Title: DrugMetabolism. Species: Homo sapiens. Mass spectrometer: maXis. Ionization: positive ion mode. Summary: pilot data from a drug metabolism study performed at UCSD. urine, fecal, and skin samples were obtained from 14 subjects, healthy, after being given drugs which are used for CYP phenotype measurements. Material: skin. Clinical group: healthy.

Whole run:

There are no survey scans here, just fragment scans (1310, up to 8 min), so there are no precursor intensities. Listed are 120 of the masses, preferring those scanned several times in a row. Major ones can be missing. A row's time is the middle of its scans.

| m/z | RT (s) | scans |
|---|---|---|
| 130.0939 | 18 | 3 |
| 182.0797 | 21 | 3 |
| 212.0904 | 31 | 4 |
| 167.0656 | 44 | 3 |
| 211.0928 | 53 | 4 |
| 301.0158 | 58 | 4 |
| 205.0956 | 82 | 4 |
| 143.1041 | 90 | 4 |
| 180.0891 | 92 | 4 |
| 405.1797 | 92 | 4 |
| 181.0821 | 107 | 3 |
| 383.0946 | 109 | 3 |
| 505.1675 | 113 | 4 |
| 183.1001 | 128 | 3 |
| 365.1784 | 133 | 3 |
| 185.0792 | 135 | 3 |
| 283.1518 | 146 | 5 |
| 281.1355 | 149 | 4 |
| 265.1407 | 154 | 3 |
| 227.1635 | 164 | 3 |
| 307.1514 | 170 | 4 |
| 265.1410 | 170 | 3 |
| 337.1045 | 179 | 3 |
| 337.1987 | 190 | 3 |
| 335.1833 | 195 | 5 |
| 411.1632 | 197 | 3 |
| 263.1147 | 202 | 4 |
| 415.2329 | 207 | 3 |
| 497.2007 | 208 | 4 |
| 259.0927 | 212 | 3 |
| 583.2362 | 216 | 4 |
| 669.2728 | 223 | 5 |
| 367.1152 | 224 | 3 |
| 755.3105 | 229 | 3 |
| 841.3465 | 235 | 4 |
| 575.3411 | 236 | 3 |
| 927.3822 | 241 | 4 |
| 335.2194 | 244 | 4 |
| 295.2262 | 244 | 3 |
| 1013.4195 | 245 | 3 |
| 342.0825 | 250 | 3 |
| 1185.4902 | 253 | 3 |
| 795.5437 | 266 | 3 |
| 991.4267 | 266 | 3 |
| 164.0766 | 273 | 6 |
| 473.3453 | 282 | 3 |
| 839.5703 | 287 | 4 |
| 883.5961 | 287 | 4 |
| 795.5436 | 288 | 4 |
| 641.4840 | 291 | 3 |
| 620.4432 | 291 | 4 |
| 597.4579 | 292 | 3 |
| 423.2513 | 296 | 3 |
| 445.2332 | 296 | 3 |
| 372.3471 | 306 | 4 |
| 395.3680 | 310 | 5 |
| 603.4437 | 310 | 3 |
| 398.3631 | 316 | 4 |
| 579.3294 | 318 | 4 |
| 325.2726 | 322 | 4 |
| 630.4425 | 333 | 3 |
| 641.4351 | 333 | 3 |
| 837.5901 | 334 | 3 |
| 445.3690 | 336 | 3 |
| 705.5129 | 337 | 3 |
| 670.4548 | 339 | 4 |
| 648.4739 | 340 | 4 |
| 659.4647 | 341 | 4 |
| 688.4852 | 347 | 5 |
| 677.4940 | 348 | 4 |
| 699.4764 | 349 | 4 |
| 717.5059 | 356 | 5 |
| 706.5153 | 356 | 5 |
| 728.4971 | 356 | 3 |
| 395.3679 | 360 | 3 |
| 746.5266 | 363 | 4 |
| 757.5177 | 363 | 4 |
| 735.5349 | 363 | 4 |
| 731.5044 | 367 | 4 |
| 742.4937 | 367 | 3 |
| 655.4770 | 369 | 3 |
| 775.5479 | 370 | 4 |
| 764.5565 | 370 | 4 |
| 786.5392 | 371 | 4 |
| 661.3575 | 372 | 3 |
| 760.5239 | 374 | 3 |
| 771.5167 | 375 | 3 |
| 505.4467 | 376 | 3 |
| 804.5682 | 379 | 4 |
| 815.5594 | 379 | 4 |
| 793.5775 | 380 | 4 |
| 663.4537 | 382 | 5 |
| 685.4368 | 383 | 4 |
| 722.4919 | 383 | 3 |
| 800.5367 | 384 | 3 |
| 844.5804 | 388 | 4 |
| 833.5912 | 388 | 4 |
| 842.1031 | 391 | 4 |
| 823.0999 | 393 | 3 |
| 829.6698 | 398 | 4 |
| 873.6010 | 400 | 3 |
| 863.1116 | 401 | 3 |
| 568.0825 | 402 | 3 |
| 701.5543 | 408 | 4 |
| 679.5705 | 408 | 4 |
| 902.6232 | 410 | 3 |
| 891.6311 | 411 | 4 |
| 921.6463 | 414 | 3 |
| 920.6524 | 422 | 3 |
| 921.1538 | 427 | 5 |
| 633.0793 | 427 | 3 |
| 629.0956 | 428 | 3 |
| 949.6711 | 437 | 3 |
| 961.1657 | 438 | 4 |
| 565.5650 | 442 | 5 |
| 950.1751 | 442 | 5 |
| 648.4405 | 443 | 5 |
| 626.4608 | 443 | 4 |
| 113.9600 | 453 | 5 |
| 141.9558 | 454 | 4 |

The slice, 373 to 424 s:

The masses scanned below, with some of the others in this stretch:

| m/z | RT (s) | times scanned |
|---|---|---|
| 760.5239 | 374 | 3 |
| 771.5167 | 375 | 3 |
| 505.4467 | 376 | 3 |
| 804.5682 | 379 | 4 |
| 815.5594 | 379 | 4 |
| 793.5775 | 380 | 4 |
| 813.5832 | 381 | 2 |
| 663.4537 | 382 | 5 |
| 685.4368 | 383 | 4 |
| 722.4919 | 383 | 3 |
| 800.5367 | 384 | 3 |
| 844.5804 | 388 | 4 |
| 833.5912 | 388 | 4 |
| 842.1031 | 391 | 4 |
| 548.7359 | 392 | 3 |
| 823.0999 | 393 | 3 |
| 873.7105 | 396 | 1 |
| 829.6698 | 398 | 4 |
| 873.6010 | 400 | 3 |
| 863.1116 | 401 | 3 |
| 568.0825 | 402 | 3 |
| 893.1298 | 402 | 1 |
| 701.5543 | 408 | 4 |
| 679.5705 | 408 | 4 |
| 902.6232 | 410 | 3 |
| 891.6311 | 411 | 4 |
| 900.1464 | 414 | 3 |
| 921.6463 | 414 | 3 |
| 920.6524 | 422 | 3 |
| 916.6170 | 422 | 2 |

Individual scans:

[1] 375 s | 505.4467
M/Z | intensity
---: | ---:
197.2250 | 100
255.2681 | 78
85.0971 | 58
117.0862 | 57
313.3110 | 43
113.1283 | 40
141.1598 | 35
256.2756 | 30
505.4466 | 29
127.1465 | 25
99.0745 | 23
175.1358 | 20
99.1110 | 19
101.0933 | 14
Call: Best ion formula, uncertain: C29H61O6+. Some main peaks are unassigned, so the spectrum may be mixed.

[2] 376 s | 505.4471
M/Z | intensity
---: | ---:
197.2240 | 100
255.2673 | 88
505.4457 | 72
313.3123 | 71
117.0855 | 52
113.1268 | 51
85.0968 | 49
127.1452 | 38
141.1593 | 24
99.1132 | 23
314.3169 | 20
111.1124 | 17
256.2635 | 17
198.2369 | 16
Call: Best ion formula, uncertain: C29H61O6+.

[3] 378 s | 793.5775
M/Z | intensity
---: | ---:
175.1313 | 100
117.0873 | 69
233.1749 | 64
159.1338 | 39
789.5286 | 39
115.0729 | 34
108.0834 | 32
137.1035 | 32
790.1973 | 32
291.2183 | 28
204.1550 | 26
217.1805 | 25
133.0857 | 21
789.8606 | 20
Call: Best ion formula, uncertain: C44H83NaO8P+. Another ion of the same compound would help confirm this.

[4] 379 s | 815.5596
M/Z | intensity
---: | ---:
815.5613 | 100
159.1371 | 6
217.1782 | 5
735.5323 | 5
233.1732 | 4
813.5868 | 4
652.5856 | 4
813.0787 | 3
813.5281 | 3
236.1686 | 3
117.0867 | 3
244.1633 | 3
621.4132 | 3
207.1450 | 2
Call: Best ion formula, uncertain: C46H81NaO8P+. Another ion of the same compound would help confirm this. Confidence 0.59.
Peak formulas, by exact mass: 159.1371 C9H19O2+; 217.1782 C12H25O3+; 233.1732 C12H25O4+; 815.5613 C46H81NaO8P+ precursor

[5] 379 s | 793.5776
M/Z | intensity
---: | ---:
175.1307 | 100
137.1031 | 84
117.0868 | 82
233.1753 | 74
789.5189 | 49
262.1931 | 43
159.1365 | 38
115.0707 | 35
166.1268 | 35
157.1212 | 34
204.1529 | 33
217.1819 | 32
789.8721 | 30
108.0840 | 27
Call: Best ion formula, uncertain: C44H83NaO8P+. Another ion of the same compound would help confirm this.

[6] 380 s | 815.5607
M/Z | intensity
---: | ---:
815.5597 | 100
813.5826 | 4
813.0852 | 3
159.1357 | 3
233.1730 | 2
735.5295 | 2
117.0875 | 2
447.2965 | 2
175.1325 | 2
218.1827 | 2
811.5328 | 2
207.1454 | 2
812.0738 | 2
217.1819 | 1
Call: Best ion formula, uncertain: C46H81NaO8P+. Another ion of the same compound would help confirm this.

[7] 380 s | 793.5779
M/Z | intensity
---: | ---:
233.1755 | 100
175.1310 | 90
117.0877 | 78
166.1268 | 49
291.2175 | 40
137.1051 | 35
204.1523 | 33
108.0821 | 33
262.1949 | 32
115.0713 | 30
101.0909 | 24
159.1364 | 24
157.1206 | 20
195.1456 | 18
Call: Best ion formula, uncertain: C44H83NaO8P+. Another ion of the same compound would help confirm this.

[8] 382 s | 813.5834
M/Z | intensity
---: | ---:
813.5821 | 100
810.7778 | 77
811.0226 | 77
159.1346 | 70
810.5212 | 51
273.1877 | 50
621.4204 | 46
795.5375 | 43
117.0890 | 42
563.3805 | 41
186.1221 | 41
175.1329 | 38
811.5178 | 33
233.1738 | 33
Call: Best ion formula, uncertain: C47H83NaO7P+. Another ion of the same compound would help confirm this.

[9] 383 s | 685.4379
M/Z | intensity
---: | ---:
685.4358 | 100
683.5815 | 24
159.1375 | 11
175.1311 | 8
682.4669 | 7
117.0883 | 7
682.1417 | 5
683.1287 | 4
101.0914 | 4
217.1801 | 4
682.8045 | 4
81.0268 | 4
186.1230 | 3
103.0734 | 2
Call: Composition C42H63NaO4P+; not identified further. Another ion of the same compound would help confirm this.

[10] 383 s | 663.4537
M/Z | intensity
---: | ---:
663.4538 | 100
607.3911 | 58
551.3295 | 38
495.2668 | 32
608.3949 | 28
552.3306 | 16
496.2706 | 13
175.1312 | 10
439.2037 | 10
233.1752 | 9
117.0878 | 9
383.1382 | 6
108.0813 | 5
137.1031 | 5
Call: Tris(2,4-di-tert-butylphenyl)phosphate, C42H63O4P, [M+H]+, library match (level 2). SMILES CC(C)(C)c1ccc(OP(=O)(Oc2ccc(C(C)(C)C)cc2C(C)(C)C)Oc2ccc(C(C)(C)C)cc2C(C)(C)C)c(C(C)(C)C)c1. Belongs to Organic phosphoric acids and derivatives.
Peak formulas, by exact mass: 383.1382 C22H24O4P+; 439.2037 C26H32O4P+; 495.2668 C30H40O4P+ loss of C12H24; 551.3295 C34H48O4P+ loss of C8H16; 607.3911 C38H56O4P+ loss of C4H8; 663.4538 C42H64O4P+ precursor

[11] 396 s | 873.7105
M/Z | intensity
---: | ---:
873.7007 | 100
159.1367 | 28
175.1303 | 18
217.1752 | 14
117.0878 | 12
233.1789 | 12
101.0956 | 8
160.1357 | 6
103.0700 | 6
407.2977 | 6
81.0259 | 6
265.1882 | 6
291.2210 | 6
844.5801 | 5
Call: Best ion formula, uncertain: C49H97N2O10+. Another ion of the same compound would help confirm this. Confidence 0.50.
Peak formulas, by exact mass: 101.0956 C6H13O+; 159.1367 C9H19O2+; 175.1303 C9H19O3+; 265.1882 C15H25N2O2+; 407.2977 C21H43O7+; 873.7007 C49H97N2O10+ precursor

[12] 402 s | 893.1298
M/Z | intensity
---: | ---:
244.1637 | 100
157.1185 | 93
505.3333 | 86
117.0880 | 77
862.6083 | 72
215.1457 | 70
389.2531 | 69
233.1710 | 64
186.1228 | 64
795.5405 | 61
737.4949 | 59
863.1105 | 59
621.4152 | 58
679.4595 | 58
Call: Neutral losses: CH2O to 863.1105. Formula: undetermined. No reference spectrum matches.

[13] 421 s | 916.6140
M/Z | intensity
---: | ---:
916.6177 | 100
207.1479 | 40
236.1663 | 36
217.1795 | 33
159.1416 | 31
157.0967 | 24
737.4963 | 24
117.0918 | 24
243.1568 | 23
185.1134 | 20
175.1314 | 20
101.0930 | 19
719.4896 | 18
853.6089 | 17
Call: By mass alone: 117.0918 C6H13O2+. Formula: undetermined. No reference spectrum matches.

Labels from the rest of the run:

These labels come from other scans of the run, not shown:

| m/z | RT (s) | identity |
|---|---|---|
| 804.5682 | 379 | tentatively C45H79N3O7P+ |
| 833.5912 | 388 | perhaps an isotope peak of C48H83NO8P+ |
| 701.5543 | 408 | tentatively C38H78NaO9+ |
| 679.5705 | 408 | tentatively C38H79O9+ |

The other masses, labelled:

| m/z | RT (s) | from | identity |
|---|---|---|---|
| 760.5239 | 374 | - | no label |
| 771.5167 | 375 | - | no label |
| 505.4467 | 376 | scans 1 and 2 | tentatively C29H61O6+ (the spectrum may be mixed) |
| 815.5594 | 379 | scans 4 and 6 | tentatively C46H81NaO8P+ |
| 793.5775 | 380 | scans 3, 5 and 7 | tentatively C44H83NaO8P+ |
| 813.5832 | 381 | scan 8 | tentatively C47H83NaO7P+ |
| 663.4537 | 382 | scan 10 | putatively Tris(2,4-di-tert-butylphenyl)phosphate, C42H63O4P [M+H]+, usually a lab contaminant |
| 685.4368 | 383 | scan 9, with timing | probably [M+Na]+ of the molecule that gives 663.4537 (putatively Tris(2,4-di-tert-butylphenyl)phosphate), usually a lab contaminant |
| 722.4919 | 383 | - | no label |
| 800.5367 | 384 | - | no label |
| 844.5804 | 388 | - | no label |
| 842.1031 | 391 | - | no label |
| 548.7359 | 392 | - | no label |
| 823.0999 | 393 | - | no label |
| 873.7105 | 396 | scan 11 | tentatively C49H97N2O10+ |
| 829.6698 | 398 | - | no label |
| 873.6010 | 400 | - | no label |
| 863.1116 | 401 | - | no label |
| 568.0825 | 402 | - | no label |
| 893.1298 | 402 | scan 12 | no label |
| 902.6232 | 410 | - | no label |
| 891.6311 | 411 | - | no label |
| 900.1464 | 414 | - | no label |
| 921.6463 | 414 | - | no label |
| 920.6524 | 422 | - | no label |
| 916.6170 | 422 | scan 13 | no label |

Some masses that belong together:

- At 382 s, 2 masses probably come from one molecule, putatively Tris(2,4-di-tert-butylphenyl)phosphate (C42H63O4P), usually a lab contaminant: 663.4537 [M+H]+ and 685.4368 [M+Na]+.